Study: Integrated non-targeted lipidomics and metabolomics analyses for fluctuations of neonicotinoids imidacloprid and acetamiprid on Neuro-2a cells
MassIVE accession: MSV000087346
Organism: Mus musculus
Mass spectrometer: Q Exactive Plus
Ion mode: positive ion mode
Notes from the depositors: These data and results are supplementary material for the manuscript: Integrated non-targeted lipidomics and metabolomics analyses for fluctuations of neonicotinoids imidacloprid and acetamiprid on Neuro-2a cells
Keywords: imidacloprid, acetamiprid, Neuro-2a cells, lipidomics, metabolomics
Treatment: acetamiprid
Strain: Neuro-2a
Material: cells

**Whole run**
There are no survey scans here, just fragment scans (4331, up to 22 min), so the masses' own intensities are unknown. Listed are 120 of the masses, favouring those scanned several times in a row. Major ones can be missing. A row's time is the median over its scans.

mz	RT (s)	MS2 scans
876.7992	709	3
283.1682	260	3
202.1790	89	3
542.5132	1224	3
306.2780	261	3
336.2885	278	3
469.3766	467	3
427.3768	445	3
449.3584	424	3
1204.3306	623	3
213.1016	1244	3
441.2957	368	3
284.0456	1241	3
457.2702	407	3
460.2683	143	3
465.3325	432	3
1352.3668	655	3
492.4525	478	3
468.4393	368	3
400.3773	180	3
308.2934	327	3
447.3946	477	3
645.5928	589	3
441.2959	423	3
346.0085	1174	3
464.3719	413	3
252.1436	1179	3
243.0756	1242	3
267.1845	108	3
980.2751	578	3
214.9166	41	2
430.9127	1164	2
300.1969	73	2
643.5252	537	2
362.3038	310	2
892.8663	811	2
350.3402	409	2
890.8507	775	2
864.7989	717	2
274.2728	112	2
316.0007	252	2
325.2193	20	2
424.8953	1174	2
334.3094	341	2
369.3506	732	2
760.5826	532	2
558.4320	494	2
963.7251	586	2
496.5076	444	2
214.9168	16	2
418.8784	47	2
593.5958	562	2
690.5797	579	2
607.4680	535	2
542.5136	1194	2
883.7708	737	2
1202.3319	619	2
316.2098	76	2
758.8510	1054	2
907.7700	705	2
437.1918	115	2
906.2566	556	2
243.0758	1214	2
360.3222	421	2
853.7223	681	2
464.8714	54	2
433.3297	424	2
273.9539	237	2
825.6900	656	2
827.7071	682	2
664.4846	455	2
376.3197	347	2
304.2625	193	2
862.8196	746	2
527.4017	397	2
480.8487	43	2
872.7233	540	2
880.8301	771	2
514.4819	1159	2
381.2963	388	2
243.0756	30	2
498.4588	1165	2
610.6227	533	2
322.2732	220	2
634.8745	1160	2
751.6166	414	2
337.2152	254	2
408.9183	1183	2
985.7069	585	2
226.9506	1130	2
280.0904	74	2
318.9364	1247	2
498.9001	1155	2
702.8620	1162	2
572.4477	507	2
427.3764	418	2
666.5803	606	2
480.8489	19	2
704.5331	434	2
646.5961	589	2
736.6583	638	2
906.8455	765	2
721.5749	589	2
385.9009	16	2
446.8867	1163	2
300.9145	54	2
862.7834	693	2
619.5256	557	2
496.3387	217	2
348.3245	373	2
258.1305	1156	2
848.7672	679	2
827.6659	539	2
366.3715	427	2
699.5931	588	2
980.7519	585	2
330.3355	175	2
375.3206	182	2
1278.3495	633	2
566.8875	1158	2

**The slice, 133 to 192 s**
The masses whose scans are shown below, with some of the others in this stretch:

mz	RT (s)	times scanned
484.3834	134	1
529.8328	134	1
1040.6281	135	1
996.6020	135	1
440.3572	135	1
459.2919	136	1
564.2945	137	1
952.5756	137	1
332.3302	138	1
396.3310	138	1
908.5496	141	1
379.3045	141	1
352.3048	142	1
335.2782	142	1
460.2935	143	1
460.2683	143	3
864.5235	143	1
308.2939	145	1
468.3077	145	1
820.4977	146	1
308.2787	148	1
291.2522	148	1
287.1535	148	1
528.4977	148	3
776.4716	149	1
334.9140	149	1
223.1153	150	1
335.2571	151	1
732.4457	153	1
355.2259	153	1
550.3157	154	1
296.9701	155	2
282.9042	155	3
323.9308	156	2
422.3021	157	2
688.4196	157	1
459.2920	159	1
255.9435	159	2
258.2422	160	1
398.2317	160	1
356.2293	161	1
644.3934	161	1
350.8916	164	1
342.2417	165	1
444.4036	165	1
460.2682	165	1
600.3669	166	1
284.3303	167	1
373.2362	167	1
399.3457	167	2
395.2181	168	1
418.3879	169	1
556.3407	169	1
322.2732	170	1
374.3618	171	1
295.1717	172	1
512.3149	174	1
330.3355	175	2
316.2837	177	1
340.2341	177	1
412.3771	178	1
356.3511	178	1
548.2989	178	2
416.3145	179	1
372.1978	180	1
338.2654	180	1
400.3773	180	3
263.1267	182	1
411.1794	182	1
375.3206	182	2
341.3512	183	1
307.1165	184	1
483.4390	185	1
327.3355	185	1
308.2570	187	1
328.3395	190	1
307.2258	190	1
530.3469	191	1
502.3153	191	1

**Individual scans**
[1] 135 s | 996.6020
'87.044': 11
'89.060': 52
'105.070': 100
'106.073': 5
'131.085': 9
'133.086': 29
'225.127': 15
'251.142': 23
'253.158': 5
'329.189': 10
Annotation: Low-mass fragments fit 133.086 C6H13O3+, 131.085 C10H11+, 105.070 C8H9+, 89.060 C4H9O2+, 87.044 C4H7O2+. Often a marker: 133.086 (polyethylene glycol unit), 89.060 (polyethylene glycol unit); isomers are possible. Formula: undetermined. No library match.

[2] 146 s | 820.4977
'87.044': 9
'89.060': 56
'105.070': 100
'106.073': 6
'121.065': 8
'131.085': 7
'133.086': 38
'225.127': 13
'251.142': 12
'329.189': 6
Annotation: Low-mass fragments fit 133.086 C6H13O3+, 131.085 C10H11+, 121.065 C8H9O+, 105.070 C8H9+, 89.060 C4H9O2+, 87.044 C4H7O2+. Often a marker: 133.086 (polyethylene glycol unit), 89.060 (polyethylene glycol unit); isomers are possible. Formula: undetermined. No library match.

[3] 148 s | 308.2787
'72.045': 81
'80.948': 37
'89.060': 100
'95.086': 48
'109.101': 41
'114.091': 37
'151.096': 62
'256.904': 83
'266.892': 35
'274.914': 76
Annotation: Tentative composition C16H38NO4+. This ion alone may not settle the call. Estimated probability 0.78.
Peak formulas, by exact mass:
- m/z 95.086 C7H11+
- m/z 109.101 C8H13+
- m/z 151.096 C6H15O4+

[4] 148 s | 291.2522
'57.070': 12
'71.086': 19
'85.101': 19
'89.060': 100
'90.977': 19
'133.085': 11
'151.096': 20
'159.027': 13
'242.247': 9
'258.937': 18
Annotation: [M+H]+ of C16H34O4; a weak lead is 2-[2-(2-decoxyethoxy)ethoxy]ethanol, CCCCCCCCCCOCCOCCOCCO or something close to it. Estimated probability 0.69. Likely class: Organooxygen compounds.
Peak formulas, by exact mass:
- m/z 57.070 C4H9+
- m/z 71.086 C5H11+
- m/z 85.101 C6H13+
- m/z 151.096 C6H15O4+

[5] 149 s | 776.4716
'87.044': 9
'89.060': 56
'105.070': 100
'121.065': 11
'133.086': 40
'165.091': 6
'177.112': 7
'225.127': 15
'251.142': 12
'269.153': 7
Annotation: Low-mass fragments fit 133.086 C6H13O3+, 121.065 C8H9O+, 105.070 C8H9+, 89.060 C4H9O2+, 87.044 C4H7O2+. Often a marker: 133.086 (polyethylene glycol unit), 89.060 (polyethylene glycol unit); isomers are possible. Formula: undetermined. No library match.

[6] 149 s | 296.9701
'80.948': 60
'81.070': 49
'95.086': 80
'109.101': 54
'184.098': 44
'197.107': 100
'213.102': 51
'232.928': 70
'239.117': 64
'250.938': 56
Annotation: Low-mass fragments fit 95.086 C7H11+, 81.070 C6H9+. Formula: undetermined. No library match.

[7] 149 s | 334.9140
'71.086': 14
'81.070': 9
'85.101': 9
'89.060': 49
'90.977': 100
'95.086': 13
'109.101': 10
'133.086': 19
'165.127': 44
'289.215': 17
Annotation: Low-mass fragments fit 133.086 C6H13O3+, 109.101 C8H13+, 95.086 C7H11+, 89.060 C4H9O2+, 85.101 C6H13+, 81.070 C6H9+, 71.086 C5H11+. Often a marker: 133.086 (polyethylene glycol unit), 89.060 (polyethylene glycol unit); isomers are possible. Formula: undetermined. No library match.

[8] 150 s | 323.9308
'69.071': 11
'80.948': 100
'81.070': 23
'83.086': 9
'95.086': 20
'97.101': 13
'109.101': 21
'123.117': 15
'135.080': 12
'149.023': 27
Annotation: Likely inorganic or metal-containing ion. This scan alone may not settle the call. Estimated probability 0.78.

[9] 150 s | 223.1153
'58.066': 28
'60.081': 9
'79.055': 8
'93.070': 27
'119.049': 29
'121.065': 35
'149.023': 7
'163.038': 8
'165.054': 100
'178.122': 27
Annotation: Tentative composition C12H16NO3+. The selected precursor is its M+1 isotope peak. Estimated probability 0.84.

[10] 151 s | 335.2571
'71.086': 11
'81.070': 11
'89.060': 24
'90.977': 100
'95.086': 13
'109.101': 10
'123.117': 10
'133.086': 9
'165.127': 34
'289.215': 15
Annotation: Tentative composition C21H35O3+. Estimated probability 0.69.
Peak formulas, by exact mass:
- m/z 71.086 C5H11+
- m/z 81.070 C6H9+
- m/z 95.086 C7H11+
- m/z 109.101 C8H13+
- m/z 165.127 C11H17O+
- m/z 289.215 C19H29O2+ loss of C2H6O

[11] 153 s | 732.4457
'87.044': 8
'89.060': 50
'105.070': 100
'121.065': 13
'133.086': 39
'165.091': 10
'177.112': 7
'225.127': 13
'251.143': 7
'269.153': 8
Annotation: Low-mass fragments fit 133.086 C6H13O3+, 121.065 C8H9O+, 105.070 C8H9+, 89.060 C4H9O2+, 87.044 C4H7O2+. Often a marker: 133.086 (polyethylene glycol unit), 89.060 (polyethylene glycol unit); isomers are possible. Formula: undetermined. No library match.

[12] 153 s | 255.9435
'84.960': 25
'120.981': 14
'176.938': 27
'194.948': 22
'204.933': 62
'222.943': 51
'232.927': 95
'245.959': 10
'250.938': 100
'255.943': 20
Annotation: Likely inorganic or metal-containing ion. Estimated probability 0.80.

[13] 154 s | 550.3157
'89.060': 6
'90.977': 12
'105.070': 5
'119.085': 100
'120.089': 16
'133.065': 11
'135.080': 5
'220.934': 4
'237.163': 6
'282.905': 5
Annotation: Low-mass fragments fit 135.080 C9H11O+, 119.085 C9H11+, 89.060 C4H9O2+. Formula: undetermined. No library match.

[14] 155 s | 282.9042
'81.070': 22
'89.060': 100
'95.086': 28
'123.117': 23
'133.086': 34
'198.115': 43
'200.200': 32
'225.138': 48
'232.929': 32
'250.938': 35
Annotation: Low-mass fragments fit 81.070 C6H9+. Formula: undetermined. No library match.

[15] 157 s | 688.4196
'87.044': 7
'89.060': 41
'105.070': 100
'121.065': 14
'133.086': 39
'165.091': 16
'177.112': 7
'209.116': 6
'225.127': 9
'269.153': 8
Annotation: Low-mass fragments fit 133.086 C6H13O3+, 121.065 C8H9O+, 105.070 C8H9+, 89.060 C4H9O2+, 87.044 C4H7O2+. Often a marker: 133.086 (polyethylene glycol unit), 89.060 (polyethylene glycol unit); isomers are possible. Formula: undetermined. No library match.

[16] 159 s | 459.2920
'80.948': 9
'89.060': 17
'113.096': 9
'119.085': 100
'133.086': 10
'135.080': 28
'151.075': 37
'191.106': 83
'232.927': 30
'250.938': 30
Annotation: Low-mass fragments fit 135.080 C9H11O+, 133.086 C6H13O3+, 119.085 C9H11+, 113.096 C7H13O+, 89.060 C4H9O2+. Often a marker: 89.060 (polyethylene glycol unit); isomers are possible. Formula: undetermined. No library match.

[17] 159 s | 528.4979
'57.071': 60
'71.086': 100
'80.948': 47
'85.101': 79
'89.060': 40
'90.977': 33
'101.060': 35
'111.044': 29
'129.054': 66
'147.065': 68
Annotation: Low-mass fragments fit 129.054 C6H9O3+, 111.044 C6H7O2+, 101.060 C5H9O2+, 89.060 C4H9O2+, 85.101 C6H13+, 71.086 C5H11+. Often a marker: 89.060 (polyethylene glycol unit); isomers are possible. Formula: undetermined. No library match.

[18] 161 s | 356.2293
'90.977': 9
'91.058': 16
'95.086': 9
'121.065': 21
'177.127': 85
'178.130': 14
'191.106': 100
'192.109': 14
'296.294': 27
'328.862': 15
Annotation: Low-mass fragments fit 121.065 C8H9O+, 95.086 C7H11+. Formula: undetermined. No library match.

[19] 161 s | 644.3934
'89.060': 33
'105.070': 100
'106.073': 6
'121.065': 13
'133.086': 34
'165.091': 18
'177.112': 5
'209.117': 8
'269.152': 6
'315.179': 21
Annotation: Low-mass fragments fit 133.086 C6H13O3+, 121.065 C8H9O+, 105.070 C8H9+, 89.060 C4H9O2+. Often a marker: 133.086 (polyethylene glycol unit), 89.060 (polyethylene glycol unit); isomers are possible. Formula: undetermined. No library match.

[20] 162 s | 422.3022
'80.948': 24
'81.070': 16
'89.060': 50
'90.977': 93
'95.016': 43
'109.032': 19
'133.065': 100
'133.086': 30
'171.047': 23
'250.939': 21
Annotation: Tentative composition C23H45KNO3+. This ion alone may not settle the call. Much of the strong signal is not assigned to this ion.

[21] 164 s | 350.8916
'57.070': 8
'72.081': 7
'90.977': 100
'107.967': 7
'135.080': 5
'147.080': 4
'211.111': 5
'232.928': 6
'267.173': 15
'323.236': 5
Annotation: Low-mass fragments fit 135.080 C9H11O+, 72.081 C4H10N+, 57.070 C4H9+. Formula: undetermined. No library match.

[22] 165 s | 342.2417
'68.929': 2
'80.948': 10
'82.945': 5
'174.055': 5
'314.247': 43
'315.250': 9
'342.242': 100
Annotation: [M+H]+ of C22H31NO2; a weak lead is 4-(dodecylamino)naphthalene-1,2-dione, CCCCCCCCCCCCNC1=CC(=O)C(=O)c2ccccc21 or something close to it. Estimated probability 0.61.
Peak formulas, by exact mass:
- m/z 174.055 C10H8NO2+
- m/z 314.247 C21H32NO+ loss of CO
- m/z 342.242 C22H32NO2+ (precursor)

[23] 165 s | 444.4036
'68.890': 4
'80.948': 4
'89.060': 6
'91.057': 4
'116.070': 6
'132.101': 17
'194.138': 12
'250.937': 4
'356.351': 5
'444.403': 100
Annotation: Tentative composition C26H54NO4+. Estimated probability 0.69.
Chance of each structure for C26H54NO4 [M]+:
- 0.15 CCCCCCCCC=CCCCCCCCC[N+](CCO)(CCO)CCOCCO (in silico)
- 0.85 something else
Peak formulas, by exact mass:
- m/z 116.070 C5H10NO2+
- m/z 132.101 C6H14NO2+
- m/z 194.138 C8H20NO4+
- m/z 356.351 C22H46NO2+ loss of C4H8O2
- m/z 444.403 C26H54NO4+ (precursor)

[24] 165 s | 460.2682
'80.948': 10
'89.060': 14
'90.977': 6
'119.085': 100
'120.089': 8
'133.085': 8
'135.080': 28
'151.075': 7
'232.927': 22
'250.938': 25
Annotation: Ion C27H34N5O2+, likely [M+H]+ of C27H33N5O2; structure open. This scan alone may not settle the call. Estimated probability 0.70.
Peak formulas, by exact mass:
- m/z 119.085 C9H11+
- m/z 135.080 C9H11O+
- m/z 151.075 C9H11O2+

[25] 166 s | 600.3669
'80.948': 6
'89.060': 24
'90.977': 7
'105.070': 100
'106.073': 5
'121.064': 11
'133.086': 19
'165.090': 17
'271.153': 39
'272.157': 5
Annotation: Low-mass fragments fit 121.064 C8H9O+, 105.070 C8H9+, 89.060 C4H9O2+. Often a marker: 89.060 (polyethylene glycol unit); isomers are possible. Formula: undetermined. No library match.

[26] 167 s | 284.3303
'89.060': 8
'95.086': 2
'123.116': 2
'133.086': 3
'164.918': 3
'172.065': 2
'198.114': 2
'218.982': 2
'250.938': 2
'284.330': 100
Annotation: Tentative composition C19H42N+. This spectrum alone may not be enough to confirm it.

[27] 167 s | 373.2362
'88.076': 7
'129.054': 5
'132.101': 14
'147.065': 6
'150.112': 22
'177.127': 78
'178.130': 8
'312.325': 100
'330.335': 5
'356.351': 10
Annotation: Low-mass fragments fit 150.112 C6H16NO3+, 129.054 C6H9O3+, 88.076 C4H10NO+. Formula: undetermined. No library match.

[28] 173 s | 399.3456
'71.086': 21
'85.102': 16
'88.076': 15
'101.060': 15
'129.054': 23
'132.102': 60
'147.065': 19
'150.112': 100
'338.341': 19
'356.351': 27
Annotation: Ion formula C24H47O4+; adduct and structure open. This scan alone may not settle the call. Much of the strong signal is not assigned to this ion.

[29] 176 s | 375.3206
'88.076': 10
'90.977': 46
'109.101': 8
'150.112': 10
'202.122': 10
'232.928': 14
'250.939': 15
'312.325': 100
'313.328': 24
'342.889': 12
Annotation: Low-mass fragments fit 150.112 C6H16NO3+, 109.101 C8H13+, 88.076 C4H10NO+. Formula: undetermined. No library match.

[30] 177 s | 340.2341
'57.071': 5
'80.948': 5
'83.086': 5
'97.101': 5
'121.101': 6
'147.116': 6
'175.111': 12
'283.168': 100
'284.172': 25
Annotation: Low-mass fragments fit 147.116 C11H15+, 57.071 C4H9+. Formula: undetermined. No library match.

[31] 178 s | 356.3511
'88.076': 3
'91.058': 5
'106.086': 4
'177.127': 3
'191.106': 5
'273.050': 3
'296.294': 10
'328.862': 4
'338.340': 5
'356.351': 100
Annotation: Tentative composition C22H46NO2+.

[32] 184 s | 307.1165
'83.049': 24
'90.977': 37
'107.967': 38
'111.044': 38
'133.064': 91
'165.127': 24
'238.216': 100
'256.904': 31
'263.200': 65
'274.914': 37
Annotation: Tentative composition C16H19O6+. Much of the strong signal is not assigned to this ion.

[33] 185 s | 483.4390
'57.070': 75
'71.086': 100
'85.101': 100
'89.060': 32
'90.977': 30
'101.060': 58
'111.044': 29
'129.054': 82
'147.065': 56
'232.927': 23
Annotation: Ion C30H59O4+, likely [M+H]+ of C30H58O4; structure open. Estimated probability 0.79. Likely class: Fatty Acyls.
Chance of each structure for C30H58O4 [M+H]+:
- 0.18 bis(10-methylundecyl) hexanedioate, CC(C)CCCCCCCCCOC(=O)CCCCC(=O)OCCCCCCCCCC(C)C
- 0.11 didodecyl hexanedioate, CCCCCCCCCCCCOC(=O)CCCCC(=O)OCCCCCCCCCCCC
- 0.71 something else
Peak formulas, by exact mass:
- m/z 57.070 C4H9+
- m/z 71.086 C5H11+
- m/z 85.101 C6H13+
- m/z 101.060 C5H9O2+
- m/z 111.044 C6H7O2+
- m/z 129.054 C6H9O3+
- m/z 147.065 C6H11O4+

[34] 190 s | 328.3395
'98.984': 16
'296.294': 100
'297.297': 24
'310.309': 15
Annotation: Ion C20H43N2O+, likely [M+H]+ of C20H42N2O; structure open. The selected precursor is its M+1 isotope peak. Estimated probability 0.88.

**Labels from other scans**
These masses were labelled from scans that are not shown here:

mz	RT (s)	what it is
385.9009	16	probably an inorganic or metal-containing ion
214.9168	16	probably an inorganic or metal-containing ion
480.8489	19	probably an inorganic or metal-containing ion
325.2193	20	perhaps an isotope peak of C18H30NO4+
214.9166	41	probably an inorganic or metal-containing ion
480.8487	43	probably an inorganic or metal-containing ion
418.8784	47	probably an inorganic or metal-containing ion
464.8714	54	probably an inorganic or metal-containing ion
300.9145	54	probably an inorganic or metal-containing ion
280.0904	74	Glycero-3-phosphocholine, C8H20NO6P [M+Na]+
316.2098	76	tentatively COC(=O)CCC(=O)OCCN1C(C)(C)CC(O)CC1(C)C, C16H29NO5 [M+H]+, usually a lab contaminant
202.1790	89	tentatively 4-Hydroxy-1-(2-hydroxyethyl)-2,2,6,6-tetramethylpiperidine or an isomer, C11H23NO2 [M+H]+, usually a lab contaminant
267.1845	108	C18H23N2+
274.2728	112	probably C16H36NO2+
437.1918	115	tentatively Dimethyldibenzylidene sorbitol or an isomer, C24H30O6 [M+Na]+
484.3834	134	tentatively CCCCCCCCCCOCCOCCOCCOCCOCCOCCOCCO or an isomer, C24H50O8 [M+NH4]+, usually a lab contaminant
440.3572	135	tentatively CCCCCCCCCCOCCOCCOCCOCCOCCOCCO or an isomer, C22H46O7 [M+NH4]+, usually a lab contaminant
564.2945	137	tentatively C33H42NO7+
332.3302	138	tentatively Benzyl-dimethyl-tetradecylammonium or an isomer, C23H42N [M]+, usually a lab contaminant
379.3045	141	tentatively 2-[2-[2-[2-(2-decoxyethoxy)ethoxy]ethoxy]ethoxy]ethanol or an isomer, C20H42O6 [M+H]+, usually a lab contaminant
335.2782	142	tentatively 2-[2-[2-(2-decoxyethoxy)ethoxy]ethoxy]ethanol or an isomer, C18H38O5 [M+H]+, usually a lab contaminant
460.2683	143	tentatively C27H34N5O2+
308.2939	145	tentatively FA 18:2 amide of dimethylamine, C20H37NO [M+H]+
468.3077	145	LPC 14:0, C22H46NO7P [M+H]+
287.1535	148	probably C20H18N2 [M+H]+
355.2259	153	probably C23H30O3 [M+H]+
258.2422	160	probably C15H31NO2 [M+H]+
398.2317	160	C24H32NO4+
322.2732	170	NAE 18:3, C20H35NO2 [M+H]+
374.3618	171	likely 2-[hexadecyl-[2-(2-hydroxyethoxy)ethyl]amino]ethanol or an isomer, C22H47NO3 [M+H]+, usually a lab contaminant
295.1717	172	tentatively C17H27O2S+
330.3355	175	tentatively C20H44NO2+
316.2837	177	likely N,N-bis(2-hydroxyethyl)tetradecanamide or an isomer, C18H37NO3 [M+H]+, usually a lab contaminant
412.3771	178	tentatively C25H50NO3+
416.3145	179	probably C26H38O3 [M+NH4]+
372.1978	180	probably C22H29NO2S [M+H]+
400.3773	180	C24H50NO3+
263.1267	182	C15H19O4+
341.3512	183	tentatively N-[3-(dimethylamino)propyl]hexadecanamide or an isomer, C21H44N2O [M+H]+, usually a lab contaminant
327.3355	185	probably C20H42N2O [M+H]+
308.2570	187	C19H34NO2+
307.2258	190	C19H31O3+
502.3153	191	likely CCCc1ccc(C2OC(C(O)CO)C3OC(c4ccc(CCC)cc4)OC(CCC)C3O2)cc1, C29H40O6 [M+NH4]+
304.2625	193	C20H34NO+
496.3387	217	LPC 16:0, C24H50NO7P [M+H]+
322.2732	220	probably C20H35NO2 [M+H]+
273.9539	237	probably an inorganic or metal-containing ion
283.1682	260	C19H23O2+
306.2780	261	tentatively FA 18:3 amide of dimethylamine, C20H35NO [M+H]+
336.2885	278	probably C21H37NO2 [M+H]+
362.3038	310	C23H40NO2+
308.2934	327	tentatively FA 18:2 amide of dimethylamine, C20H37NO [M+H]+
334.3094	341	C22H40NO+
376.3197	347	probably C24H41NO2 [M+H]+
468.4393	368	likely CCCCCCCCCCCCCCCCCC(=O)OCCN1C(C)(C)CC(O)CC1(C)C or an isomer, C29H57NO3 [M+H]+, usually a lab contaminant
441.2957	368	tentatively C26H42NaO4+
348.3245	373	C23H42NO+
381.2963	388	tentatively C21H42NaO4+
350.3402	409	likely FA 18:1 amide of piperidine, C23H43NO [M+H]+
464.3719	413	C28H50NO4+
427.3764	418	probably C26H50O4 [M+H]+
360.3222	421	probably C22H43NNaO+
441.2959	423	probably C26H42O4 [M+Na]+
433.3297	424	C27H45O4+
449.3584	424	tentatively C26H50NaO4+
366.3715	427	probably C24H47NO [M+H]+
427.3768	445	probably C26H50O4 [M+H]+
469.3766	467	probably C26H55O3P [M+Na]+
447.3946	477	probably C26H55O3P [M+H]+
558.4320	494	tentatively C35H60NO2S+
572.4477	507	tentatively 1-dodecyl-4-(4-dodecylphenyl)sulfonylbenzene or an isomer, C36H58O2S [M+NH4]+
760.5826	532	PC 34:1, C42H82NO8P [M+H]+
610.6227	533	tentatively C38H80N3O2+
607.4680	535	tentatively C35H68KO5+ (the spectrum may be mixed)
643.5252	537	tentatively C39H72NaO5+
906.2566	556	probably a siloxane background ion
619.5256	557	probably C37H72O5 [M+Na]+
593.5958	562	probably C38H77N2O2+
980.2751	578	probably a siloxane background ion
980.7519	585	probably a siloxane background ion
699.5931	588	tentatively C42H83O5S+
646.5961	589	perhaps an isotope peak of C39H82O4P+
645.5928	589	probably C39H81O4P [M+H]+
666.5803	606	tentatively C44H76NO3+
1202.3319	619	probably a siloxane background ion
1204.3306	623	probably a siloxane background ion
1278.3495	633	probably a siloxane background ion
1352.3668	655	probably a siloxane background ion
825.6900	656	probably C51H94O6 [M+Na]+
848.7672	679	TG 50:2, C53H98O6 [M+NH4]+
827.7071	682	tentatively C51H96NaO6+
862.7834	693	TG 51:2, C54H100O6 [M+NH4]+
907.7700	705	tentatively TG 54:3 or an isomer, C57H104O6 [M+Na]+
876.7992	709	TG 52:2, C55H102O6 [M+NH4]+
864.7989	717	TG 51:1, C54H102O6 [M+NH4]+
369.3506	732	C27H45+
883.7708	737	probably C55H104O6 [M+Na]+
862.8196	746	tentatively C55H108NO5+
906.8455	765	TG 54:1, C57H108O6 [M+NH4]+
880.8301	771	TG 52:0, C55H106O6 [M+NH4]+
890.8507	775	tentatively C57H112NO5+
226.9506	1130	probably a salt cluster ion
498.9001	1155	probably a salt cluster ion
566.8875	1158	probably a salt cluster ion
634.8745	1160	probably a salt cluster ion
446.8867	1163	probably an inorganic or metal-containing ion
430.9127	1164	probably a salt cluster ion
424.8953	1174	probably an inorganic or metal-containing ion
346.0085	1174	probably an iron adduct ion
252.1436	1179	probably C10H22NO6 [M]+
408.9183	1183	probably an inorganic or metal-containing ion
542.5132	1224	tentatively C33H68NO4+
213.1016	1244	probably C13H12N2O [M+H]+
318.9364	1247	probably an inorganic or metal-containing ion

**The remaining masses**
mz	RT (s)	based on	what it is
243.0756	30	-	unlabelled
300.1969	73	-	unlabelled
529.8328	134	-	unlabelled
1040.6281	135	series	likely a PEG-type polymer or detergent, one of a series 44.026 Da apart in neutral mass
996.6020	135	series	likely a PEG-type polymer or detergent, one of a series 44.026 Da apart in neutral mass
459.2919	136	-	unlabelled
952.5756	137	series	likely a PEG-type polymer or detergent, one of a series 44.026 Da apart in neutral mass
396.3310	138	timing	probably [M+NH4]+ of the molecule that gives 379.3045 (C20H42O6), usually a lab contaminant
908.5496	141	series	likely a PEG-type polymer or detergent, one of a series 44.026 Da apart in neutral mass
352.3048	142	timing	probably [M+NH4]+ of the molecule that gives 335.2782 (C18H38O5), usually a lab contaminant
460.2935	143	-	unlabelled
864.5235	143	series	likely a PEG-type polymer or detergent, one of a series 44.026 Da apart in neutral mass
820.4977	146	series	likely a PEG-type polymer or detergent, one of a series 44.026 Da apart in neutral mass
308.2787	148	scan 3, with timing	probably [M+NH4]+ of the molecule that gives 291.2522 (tentatively 2-[2-(2-decoxyethoxy)ethoxy]ethanol or an isomer), usually a lab contaminant
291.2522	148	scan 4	tentatively 2-[2-(2-decoxyethoxy)ethoxy]ethanol or an isomer, C16H34O4 [M+H]+, usually a lab contaminant
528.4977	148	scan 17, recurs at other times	unlabelled (perhaps background, or a peak's tail)
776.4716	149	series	likely a PEG-type polymer or detergent, one of a series 44.026 Da apart in neutral mass
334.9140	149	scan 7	unlabelled
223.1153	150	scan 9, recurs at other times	perhaps an isotope peak of C12H16NO3+ (perhaps background, or a peak's tail)
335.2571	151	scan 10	tentatively C21H35O3+
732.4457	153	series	likely a PEG-type polymer or detergent, one of a series 44.026 Da apart in neutral mass
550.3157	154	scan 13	unlabelled
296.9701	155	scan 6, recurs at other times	unlabelled (perhaps background, or a peak's tail)
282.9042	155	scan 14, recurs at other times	unlabelled (perhaps background, or a peak's tail)
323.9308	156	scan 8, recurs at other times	probably an inorganic or metal-containing ion (perhaps background, or a peak's tail)
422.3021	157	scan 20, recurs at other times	tentatively C23H45KNO3+ (the spectrum may be mixed) (perhaps background, or a peak's tail)
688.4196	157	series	likely a PEG-type polymer or detergent, one of a series 44.026 Da apart in neutral mass
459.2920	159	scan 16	unlabelled
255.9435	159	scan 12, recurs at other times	probably an inorganic or metal-containing ion (perhaps background, or a peak's tail)
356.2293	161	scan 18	unlabelled
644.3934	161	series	likely a PEG-type polymer or detergent, one of a series 44.026 Da apart in neutral mass
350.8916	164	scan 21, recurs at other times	unlabelled (perhaps background, or a peak's tail)
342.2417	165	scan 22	tentatively 4-(dodecylamino)naphthalene-1,2-dione or an isomer, C22H31NO2 [M+H]+
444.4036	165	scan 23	tentatively C26H54NO4+
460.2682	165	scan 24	probably C27H33N5O2 [M+H]+
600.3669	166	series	likely a PEG-type polymer or detergent, one of a series 44.026 Da apart in neutral mass
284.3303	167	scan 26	tentatively C19H42N+
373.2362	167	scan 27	unlabelled
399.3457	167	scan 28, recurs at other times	probably C24H47O4+ (the spectrum may be mixed) (perhaps background, or a peak's tail)
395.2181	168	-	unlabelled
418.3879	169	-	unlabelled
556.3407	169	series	likely a PEG-type polymer or detergent, one of a series 44.026 Da apart in neutral mass
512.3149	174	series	likely a PEG-type polymer or detergent, one of a series 44.026 Da apart in neutral mass
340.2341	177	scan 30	unlabelled
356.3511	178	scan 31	tentatively C22H46NO2+
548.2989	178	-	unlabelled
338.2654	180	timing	probably [M+Na]+ of the molecule that gives 316.2837 (likely N,N-bis(2-hydroxyethyl)tetradecanamide or an isomer), usually a lab contaminant
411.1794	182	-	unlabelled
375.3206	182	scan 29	unlabelled
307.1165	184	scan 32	tentatively C16H19O6+ (the spectrum may be mixed)
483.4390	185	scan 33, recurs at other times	probably C30H58O4 [M+H]+ (perhaps background, or a peak's tail)
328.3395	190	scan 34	perhaps an isotope peak of C20H43N2O+
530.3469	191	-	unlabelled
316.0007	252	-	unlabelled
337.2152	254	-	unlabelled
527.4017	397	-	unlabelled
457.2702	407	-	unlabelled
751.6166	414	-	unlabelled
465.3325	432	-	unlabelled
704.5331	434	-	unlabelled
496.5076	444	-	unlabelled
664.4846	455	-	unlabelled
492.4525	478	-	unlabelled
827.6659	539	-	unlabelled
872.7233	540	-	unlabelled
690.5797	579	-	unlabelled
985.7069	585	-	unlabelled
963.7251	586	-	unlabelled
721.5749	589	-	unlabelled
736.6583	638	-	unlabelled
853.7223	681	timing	probably [M+Na]+ of the molecule that gives 848.7672 (TG 50:2)
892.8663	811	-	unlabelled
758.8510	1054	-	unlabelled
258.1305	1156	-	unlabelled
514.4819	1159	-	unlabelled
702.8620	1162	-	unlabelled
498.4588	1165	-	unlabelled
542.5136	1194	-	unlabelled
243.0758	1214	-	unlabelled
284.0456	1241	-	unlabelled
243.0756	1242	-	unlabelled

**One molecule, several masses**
- At 141 s, 2 masses probably come from one molecule, tentatively 2-[2-[2-[2-(2-decoxyethoxy)ethoxy]ethoxy]ethoxy]ethanol or an isomer (C20H42O6), usually a lab contaminant: 379.3045 [M+H]+ and 396.3310 [M+NH4]+.
- At 142 s, 2 masses probably come from one molecule, tentatively 2-[2-[2-(2-decoxyethoxy)ethoxy]ethoxy]ethanol or an isomer (C18H38O5), usually a lab contaminant: 335.2782 [M+H]+ and 352.3048 [M+NH4]+.
- At 148 s, 2 masses probably come from one molecule, tentatively 2-[2-(2-decoxyethoxy)ethoxy]ethanol or an isomer (C16H34O4), usually a lab contaminant: 291.2522 [M+H]+ and 308.2787 [M+NH4]+.
- At 177 s, 2 masses probably come from one molecule, likely N,N-bis(2-hydroxyethyl)tetradecanamide or an isomer (C18H37NO3), usually a lab contaminant: 316.2837 [M+H]+ and 338.2654 [M+Na]+.
- At 679 s, 2 masses probably come from one molecule, TG 50:2 (C53H98O6): 848.7672 [M+NH4]+ and 853.7223 [M+Na]+.